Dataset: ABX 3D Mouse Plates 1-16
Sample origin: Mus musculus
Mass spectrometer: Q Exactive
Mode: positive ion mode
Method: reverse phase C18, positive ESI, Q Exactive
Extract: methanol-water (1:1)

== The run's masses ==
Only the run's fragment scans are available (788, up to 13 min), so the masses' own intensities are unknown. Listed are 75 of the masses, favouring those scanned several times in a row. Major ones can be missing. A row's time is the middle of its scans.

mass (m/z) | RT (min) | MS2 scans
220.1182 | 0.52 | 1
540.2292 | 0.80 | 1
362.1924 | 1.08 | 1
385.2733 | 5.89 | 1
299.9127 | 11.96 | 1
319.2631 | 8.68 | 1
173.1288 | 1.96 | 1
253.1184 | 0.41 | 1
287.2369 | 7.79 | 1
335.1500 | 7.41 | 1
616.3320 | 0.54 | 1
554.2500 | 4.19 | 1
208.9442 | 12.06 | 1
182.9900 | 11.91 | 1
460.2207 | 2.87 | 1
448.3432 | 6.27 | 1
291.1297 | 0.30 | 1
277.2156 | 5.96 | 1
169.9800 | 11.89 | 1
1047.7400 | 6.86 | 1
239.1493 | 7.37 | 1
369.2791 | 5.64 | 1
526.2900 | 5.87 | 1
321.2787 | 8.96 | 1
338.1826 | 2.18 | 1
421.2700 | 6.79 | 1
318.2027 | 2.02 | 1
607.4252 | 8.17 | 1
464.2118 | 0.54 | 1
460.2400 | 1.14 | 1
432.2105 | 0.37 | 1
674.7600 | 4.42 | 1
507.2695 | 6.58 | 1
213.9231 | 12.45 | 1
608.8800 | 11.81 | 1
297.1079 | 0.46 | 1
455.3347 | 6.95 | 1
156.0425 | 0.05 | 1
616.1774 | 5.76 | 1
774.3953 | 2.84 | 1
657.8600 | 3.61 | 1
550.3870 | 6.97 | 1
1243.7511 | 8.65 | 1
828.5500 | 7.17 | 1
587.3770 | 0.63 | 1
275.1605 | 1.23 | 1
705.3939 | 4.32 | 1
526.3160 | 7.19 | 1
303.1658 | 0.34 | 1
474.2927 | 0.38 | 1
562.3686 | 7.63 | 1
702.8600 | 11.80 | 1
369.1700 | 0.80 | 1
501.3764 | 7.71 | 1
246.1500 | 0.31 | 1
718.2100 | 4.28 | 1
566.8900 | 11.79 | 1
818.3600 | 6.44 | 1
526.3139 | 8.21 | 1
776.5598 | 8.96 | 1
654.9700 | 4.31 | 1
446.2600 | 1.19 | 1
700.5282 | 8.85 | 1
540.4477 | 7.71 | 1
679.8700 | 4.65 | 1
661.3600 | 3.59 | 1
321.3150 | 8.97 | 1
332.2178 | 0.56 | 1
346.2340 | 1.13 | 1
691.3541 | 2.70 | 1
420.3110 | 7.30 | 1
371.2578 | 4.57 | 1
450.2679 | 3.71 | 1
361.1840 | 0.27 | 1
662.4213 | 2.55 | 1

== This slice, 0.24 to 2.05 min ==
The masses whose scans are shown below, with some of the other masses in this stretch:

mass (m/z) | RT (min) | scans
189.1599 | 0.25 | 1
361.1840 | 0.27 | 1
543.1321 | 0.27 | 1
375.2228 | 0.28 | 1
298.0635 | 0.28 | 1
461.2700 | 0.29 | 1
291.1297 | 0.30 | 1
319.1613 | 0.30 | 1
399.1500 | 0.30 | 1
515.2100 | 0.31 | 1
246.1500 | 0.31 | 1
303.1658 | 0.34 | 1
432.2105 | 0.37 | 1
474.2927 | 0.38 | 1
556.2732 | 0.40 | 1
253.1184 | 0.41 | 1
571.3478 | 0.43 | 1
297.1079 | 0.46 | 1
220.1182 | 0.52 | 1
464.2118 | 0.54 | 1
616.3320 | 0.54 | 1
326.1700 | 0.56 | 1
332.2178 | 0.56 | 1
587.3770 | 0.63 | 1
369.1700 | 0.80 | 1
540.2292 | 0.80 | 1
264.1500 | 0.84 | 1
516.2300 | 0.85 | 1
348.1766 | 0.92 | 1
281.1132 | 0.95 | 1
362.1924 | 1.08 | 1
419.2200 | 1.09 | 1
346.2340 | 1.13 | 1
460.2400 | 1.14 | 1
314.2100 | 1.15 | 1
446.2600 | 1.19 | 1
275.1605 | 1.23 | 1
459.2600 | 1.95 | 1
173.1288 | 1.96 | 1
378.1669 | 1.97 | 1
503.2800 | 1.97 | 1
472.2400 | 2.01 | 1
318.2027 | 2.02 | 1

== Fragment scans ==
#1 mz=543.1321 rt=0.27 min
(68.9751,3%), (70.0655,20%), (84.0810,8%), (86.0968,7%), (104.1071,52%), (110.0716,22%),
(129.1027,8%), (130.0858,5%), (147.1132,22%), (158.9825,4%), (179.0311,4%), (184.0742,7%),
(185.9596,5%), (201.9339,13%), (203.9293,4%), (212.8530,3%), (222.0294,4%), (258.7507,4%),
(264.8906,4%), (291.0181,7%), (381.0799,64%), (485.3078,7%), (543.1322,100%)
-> Mass differences fit C6H10O5 to 381.0799. Small ions: 147.1132 C6H15N2O2+, 110.0716 C5H8N3+, 104.1071 C5H14NO+, 86.0968 C5H12N+, 84.0810 C5H10N+, 70.0655 C4H8N+.

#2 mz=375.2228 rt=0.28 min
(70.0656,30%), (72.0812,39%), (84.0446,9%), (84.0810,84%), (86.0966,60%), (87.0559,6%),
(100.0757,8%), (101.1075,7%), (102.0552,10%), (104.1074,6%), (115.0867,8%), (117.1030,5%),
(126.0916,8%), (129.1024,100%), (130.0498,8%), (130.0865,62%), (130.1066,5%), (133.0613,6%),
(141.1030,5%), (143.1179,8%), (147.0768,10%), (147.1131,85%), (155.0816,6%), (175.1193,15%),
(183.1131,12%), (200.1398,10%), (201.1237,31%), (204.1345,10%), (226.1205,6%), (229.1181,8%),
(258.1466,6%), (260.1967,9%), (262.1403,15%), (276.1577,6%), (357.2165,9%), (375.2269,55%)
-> Small ions: 155.0816 C7H11N2O2+, 147.1131 C6H15N2O2+, 147.0768 C5H11N2O3+, 141.1030 C7H13N2O+, 130.0865 C6H12NO2+, 130.0498 C5H8NO3+, 126.0916 C7H12NO+, 115.0867 C5H11N2O+, 104.1074 C5H14NO+, 102.0552 C4H8NO2+, 101.1075 C5H13N2+, 100.0757 C5H10NO+, 87.0559 C3H7N2O+, 86.0966 C5H12N+, 84.0810 C5H10N+, 84.0446 C4H6NO+, 72.0812 C4H10N+, 70.0656 C4H8N+.

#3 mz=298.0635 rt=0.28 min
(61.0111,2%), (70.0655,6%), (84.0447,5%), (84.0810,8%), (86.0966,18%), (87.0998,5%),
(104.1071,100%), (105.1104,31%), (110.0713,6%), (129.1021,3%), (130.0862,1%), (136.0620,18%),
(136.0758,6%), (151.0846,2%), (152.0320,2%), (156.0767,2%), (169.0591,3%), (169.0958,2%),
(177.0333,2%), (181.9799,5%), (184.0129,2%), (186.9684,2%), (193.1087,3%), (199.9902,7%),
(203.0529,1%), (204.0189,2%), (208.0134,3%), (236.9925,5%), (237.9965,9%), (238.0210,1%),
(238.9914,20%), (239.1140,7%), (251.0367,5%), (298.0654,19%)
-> Small ions: 110.0713 C5H8N3+, 86.0966 C5H12N+, 84.0810 C5H10N+, 70.0655 C4H8N+.

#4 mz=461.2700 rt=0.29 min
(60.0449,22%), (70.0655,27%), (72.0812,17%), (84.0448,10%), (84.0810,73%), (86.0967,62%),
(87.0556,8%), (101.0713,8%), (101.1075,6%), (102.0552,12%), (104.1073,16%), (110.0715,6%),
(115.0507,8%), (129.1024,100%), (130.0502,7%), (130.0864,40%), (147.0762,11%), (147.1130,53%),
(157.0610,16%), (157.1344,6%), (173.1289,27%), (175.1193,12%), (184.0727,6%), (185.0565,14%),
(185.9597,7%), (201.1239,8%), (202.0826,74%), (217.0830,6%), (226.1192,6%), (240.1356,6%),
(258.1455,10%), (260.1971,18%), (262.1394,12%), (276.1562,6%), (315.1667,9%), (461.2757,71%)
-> Small ions: 173.1289 C8H17N2O2+, 157.1344 C8H17N2O+, 157.0610 C6H9N2O3+, 147.1130 C6H15N2O2+, 147.0762 C5H11N2O3+, 130.0864 C6H12NO2+, 130.0502 C5H8NO3+, 115.0507 C4H7N2O2+, 110.0715 C5H8N3+, 104.1073 C5H14NO+, 102.0552 C4H8NO2+, 101.1075 C5H13N2+, 101.0713 C4H9N2O+, 87.0556 C3H7N2O+, 86.0967 C5H12N+, 84.0810 C5H10N+, 84.0448 C4H6NO+, 72.0812 C4H10N+, 70.0655 C4H8N+, 60.0449 C2H6NO+.

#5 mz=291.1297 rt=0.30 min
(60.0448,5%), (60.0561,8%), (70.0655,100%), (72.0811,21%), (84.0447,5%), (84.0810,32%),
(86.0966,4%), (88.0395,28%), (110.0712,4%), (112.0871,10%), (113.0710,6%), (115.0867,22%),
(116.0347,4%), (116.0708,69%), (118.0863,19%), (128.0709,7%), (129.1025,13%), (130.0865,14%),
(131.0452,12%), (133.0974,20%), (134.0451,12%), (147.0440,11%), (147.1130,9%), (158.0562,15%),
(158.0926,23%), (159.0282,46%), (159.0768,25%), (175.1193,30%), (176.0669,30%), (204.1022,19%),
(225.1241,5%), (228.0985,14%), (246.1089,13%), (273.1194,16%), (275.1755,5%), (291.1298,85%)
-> [M+H]+ of C10H18N4O6; best candidate, uncertain: Argininosuccinic acid, N=C(NCCCC(N)C(=O)O)NC(CC(=O)O)C(=O)O.
Possible structures for C10H18N4O6 [M+H]+ (probability): Argininosuccinic acid, N=C(NCCCC(N)C(=O)O)NC(CC(=O)O)C(=O)O 71% | other 29%
Fragment ions: 60.0448 = C2H6NO+ | 70.0655 = C4H8N+ | 72.0811 = C4H10N+ | 84.0447 = C4H6NO+ | 84.0810 = C5H10N+ | 86.0966 = C5H12N+ | 88.0395 = C3H6NO2+ | 110.0712 = C5H8N3+ | 112.0871 = C5H10N3+ | 113.0710 = C5H9N2O+ | 115.0867 = C5H11N2O+ | 116.0347 = C4H6NO3+ | 116.0708 = C5H10NO2+ | 118.0863 = C5H12NO2+ | 128.0709 = C6H10NO2+ | 130.0865 = C6H12NO2+ | 131.0452 = C4H7N2O3+ | 133.0974 = C5H13N2O2+ | 134.0451 = C4H8NO4+ | 147.1130 = C6H15N2O2+ | 158.0562 = C5H8N3O3+ | 158.0926 = C6H12N3O2+ | 159.0282 = C6H7O5+ | 159.0768 = C6H11N2O3+ | 175.1193 = C6H15N4O2+ | 176.0669 = C5H10N3O4+ | 228.0985 = C9H14N3O4+ | 246.1089 = C9H16N3O5+ | 273.1194 = C10H17N4O5+ | 291.1298 = precursor

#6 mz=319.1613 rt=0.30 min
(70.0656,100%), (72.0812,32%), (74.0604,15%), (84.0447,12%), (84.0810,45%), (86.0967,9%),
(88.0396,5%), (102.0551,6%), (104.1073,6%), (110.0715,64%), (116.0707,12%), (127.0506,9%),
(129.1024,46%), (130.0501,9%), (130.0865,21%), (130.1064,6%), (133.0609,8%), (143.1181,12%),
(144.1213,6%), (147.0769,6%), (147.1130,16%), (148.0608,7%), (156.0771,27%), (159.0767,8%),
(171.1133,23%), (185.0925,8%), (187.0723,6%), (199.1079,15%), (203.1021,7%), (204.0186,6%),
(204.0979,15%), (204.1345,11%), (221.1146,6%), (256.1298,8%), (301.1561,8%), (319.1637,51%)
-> Small ions: 171.1133 C8H15N2O2+, 159.0767 C6H11N2O3+, 156.0771 C6H10N3O2+, 148.0608 C5H10NO4+, 147.1130 C6H15N2O2+, 147.0769 C5H11N2O3+, 143.1181 C7H15N2O+, 130.0865 C6H12NO2+, 130.0501 C5H8NO3+, 127.0506 C5H7N2O2+, 116.0707 C5H10NO2+, 110.0715 C5H8N3+, 104.1073 C5H14NO+, 102.0551 C4H8NO2+, 88.0396 C3H6NO2+, 86.0967 C5H12N+, 84.0810 C5H10N+, 84.0447 C4H6NO+, 74.0604 C3H8NO+, 72.0812 C4H10N+, 70.0656 C4H8N+. Ranked ion formulas (unconfirmed): C12H23N4O6+, score 0.39.

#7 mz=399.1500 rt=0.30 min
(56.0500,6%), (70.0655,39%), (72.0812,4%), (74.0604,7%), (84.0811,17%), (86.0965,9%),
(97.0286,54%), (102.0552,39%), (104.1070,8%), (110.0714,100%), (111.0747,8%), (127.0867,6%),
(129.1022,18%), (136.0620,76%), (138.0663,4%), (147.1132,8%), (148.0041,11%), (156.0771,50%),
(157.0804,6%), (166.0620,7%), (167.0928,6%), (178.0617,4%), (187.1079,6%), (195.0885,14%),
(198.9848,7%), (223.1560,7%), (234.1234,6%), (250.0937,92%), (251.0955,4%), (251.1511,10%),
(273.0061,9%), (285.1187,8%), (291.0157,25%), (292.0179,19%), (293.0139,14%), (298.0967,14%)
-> Small ions: 156.0771 C6H10N3O2+, 147.1132 C6H15N2O2+, 136.0620 C5H6N5+, 127.0867 C6H11N2O+, 110.0714 C5H8N3+, 104.1070 C5H14NO+, 102.0552 C4H8NO2+, 97.0286 C5H5O2+, 86.0965 C5H12N+, 84.0811 C5H10N+, 74.0604 C3H8NO+, 70.0655 C4H8N+, 56.0500 C3H6N+.

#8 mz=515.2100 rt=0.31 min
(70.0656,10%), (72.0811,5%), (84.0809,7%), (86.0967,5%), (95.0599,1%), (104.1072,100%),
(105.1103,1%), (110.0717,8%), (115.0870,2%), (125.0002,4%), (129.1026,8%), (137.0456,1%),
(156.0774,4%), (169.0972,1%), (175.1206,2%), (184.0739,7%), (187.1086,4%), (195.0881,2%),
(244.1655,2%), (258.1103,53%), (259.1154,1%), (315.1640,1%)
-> Best ion formula, uncertain: C20H31N6O10+. Another ion of the same compound would help confirm this.
Fragment ions: 70.0656 = C4H8N+ | 72.0811 = C4H10N+ | 84.0809 = C5H10N+ | 86.0967 = C5H12N+ | 104.1072 = C5H14NO+ | 110.0717 = C5H8N3+ | 187.1086 = C8H15N2O3+ | 258.1103 = C12H18O6+•

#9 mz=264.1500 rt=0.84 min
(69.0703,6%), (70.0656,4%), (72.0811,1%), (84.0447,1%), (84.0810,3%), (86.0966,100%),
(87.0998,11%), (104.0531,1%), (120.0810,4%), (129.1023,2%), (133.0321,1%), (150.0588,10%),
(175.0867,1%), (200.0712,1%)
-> Ranked ion formulas (unconfirmed): C17H18N3+, score 0.88. If right, neutral C17H17N3, [M+H]+. Assuming C17H18N3+: assigned product ions: 86.0966 C5H12N+, 70.0656 C4H8N+, 69.0703 C5H9+.

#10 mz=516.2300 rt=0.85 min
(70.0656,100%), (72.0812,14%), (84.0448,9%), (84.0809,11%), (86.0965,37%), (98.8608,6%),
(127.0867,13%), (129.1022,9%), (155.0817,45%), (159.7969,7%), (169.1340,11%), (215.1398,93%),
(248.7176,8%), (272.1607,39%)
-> Small ions: 169.1340 C9H17N2O+, 155.0817 C7H11N2O2+, 127.0867 C6H11N2O+, 86.0965 C5H12N+, 84.0809 C5H10N+, 84.0448 C4H6NO+, 72.0812 C4H10N+, 70.0656 C4H8N+. Ranked ion formulas (unconfirmed): C21H34N5O10+, score 0.16.

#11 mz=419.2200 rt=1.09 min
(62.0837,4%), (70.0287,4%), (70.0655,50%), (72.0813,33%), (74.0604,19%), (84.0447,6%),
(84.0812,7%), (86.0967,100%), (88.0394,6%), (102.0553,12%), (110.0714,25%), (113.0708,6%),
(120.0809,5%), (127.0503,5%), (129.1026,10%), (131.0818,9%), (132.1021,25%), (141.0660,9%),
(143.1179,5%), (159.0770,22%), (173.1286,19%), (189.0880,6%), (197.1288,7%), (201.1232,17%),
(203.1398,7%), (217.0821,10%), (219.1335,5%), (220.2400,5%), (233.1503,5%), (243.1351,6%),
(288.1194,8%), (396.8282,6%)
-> Small ions: 159.0770 C6H11N2O3+, 143.1179 C7H15N2O+, 141.0660 C6H9N2O2+, 132.1021 C6H14NO2+, 131.0818 C5H11N2O2+, 113.0708 C5H9N2O+, 110.0714 C5H8N3+, 102.0553 C4H8NO2+, 88.0394 C3H6NO2+, 86.0967 C5H12N+, 84.0812 C5H10N+, 84.0447 C4H6NO+, 74.0604 C3H8NO+, 72.0813 C4H10N+, 70.0655 C4H8N+.

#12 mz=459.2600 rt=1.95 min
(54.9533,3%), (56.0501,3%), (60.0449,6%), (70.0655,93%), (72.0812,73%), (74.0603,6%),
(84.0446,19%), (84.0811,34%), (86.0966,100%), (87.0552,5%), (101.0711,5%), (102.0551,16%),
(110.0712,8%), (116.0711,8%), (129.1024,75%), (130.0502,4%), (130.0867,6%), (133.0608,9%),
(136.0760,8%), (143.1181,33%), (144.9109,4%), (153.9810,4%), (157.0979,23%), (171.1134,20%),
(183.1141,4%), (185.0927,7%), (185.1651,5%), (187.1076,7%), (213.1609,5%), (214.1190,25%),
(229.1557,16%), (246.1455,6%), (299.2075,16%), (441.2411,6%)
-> Best ion formula, uncertain: C24H35N4O5+. The call may need more than this one scan.
Possible structures for C24H34N4O5 [M+H]+ (probability): CC(C)C(N)C(=O)N1CCCC1C(=O)N1CCCC1C(=O)NC(Cc1ccccc1)C(=O)O (in silico) 12% | other 88%
Fragment ions: 60.0449 = C2H6NO+ | 70.0655 = C4H8N+ | 72.0812 = C4H10N+ | 74.0603 = C3H8NO+ | 84.0446 = C4H6NO+ | 84.0811 = C5H10N+ | 86.0966 = C5H12N+ | 87.0552 = C3H7N2O+ | 101.0711 = C4H9N2O+ | 102.0551 = C4H8NO2+ | 110.0712 = C5H8N3+ | 116.0711 = C5H10NO2+ | 130.0867 = C6H12NO2+ | 133.0608 = C4H9N2O3+ | 136.0760 = C8H10NO+ | 143.1181 = C7H15N2O+ | 157.0979 = C7H13N2O2+ | 171.1134 = C8H15N2O2+ | 183.1141 = C9H15N2O2+ | 185.0927 = C8H13N2O3+ | 185.1651 = C10H21N2O+ | 187.1076 = C8H15N2O3+ | 213.1609 = C11H21N2O2+ | 214.1190 = C9H16N3O3+ | 229.1557 = C11H21N2O3+ | 246.1455 = C10H20N3O4+ | 299.2075 = C14H27N4O3+

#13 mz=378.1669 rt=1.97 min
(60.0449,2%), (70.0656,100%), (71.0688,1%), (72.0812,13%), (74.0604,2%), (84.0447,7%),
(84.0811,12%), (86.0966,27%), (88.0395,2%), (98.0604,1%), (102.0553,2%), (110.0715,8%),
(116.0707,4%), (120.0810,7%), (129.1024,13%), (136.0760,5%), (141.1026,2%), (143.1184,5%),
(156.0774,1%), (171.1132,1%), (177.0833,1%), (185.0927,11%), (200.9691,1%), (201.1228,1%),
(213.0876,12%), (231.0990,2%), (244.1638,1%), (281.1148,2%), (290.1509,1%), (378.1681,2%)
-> [M+H]+ of C18H23N3O6; probably Pro-Asp-Phe, O=C(O)CC(NC(=O)C1CCCN1)C(=O)NC(Cc1ccccc1)C(=O)O or a near isomer.
Fragment ions: 70.0656 = C4H8N+ | 72.0812 = C4H10N+ | 84.0447 = C4H6NO+ | 84.0811 = C5H10N+ | 86.0966 = C5H12N+ | 110.0715 = C5H8N3+ | 116.0707 = C5H10NO2+ | 120.0810 = C8H10N+ | 136.0760 = C8H10NO+ | 143.1184 = C7H15N2O+ | 185.0927 = C8H13N2O3+ | 213.0876 = C9H13N2O4+ | 378.1681 = precursor

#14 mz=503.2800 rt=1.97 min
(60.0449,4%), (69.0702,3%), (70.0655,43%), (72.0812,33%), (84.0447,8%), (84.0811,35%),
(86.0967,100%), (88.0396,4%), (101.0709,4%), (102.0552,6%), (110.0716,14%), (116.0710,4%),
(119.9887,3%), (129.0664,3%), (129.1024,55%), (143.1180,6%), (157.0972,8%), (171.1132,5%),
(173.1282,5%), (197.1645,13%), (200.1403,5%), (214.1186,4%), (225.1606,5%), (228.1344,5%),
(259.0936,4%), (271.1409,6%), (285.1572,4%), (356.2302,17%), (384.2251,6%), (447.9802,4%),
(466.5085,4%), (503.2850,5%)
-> Likely formula C21H38N6O8 ([M+H]+, ion C21H39N6O8+). This scan alone may not settle the call.
Possible structures for C21H38N6O8 [M+H]+ (probability): CC(NC(=O)C(N)CCC(N)=O)C(=O)NC(C(=O)NC(CO)C(=O)NC(C(=O)O)C(C)C)C(C)C (in silico) 16% | other 84%
Fragment ions: 60.0449 = C2H6NO+ | 70.0655 = C4H8N+ | 72.0812 = C4H10N+ | 84.0447 = C4H6NO+ | 84.0811 = C5H10N+ | 86.0967 = C5H12N+ | 101.0709 = C4H9N2O+ | 102.0552 = C4H8NO2+ | 110.0716 = C5H8N3+ | 116.0710 = C5H10NO2+ | 143.1180 = C7H15N2O+ | 157.0972 = C7H13N2O2+ | 171.1132 = C8H15N2O2+ | 173.1282 = C8H17N2O2+ | 197.1645 = C11H21N2O+ | 200.1403 = C9H18N3O2+ | 214.1186 = C9H16N3O3+ | 225.1606 = C12H21N2O2+ | 228.1344 = C10H18N3O3+ | 271.1409 = C11H19N4O4+ | 356.2302 = C16H30N5O4+ | 384.2251 = C17H30N5O5+ | 503.2850 = precursor

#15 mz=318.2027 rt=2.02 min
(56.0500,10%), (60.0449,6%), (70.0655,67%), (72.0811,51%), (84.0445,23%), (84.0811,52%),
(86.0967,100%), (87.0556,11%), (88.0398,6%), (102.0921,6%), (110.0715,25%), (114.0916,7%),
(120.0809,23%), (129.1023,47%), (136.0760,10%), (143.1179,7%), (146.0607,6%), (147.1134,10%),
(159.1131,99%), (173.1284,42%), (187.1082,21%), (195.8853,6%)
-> Likely formula C14H27N3O5 ([M+H]+, ion C14H28N3O5+).
Possible structures for C14H27N3O5 [M+H]+ (probability): Ser-Val-Ile, CCC(C)C(NC(=O)C(NC(=O)C(N)CO)C(C)C)C(=O)O 20% | Ser-Val-Leu, CC(C)CC(NC(=O)C(NC(=O)C(N)CO)C(C)C)C(=O)O 15% | Ser-Leu-Val, CC(C)CC(NC(=O)C(N)CO)C(=O)NC(C(=O)O)C(C)C 7% | other 58%
Fragment ions: 56.0500 = C3H6N+ | 60.0449 = C2H6NO+ | 70.0655 = C4H8N+ | 72.0811 = C4H10N+ | 84.0445 = C4H6NO+ | 84.0811 = C5H10N+ | 86.0967 = C5H12N+ | 87.0556 = C3H7N2O+ | 88.0398 = C3H6NO2+ | 102.0921 = C5H12NO+ | 110.0715 = C5H8N3+ | 114.0916 = C6H12NO+ | 120.0809 = C8H10N+ | 136.0760 = C8H10NO+ | 143.1179 = C7H15N2O+ | 146.0607 = C9H8NO+ | 147.1134 = C6H15N2O2+ | 159.1131 = C7H15N2O2+ | 173.1284 = C8H17N2O2+ | 187.1082 = C8H15N2O3+

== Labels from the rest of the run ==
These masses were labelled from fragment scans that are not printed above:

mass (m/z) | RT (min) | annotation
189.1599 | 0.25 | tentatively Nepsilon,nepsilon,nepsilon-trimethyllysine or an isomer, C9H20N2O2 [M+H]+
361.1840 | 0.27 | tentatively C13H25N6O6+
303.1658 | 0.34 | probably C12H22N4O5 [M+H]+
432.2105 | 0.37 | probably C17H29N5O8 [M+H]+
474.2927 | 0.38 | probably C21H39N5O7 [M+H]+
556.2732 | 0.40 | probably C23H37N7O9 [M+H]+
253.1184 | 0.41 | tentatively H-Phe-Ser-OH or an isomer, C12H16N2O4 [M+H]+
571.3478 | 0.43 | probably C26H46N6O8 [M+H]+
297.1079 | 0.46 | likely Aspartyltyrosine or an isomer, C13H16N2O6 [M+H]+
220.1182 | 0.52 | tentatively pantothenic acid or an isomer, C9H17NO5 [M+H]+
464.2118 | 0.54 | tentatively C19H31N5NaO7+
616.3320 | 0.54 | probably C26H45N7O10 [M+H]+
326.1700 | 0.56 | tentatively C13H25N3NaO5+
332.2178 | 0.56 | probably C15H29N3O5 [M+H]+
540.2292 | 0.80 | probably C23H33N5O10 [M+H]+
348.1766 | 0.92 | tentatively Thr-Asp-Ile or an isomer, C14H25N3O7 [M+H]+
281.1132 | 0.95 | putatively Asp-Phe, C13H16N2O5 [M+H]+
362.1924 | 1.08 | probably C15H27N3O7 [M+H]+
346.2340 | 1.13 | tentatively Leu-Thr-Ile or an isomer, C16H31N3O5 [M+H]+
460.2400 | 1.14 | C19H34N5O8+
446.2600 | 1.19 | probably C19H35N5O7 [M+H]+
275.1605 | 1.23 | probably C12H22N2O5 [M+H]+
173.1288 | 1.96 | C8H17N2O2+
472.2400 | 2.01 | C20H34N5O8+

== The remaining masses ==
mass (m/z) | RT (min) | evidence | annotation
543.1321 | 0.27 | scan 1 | unknown
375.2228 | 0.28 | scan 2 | unknown
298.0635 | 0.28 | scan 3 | unknown
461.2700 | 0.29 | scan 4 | unknown
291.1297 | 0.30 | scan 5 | tentatively Argininosuccinic acid, C10H18N4O6 [M+H]+
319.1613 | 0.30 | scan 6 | unknown
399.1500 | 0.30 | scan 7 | unknown
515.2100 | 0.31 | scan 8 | tentatively C20H31N6O10+
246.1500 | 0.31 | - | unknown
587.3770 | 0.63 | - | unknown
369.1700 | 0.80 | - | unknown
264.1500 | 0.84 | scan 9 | unknown
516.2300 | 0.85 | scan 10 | unknown
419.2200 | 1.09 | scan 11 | unknown
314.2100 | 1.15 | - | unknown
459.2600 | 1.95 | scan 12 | tentatively C24H35N4O5+
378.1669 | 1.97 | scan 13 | likely Pro-Asp-Phe or an isomer, C18H23N3O6 [M+H]+
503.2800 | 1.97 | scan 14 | probably C21H38N6O8 [M+H]+
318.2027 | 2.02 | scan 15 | probably C14H27N3O5 [M+H]+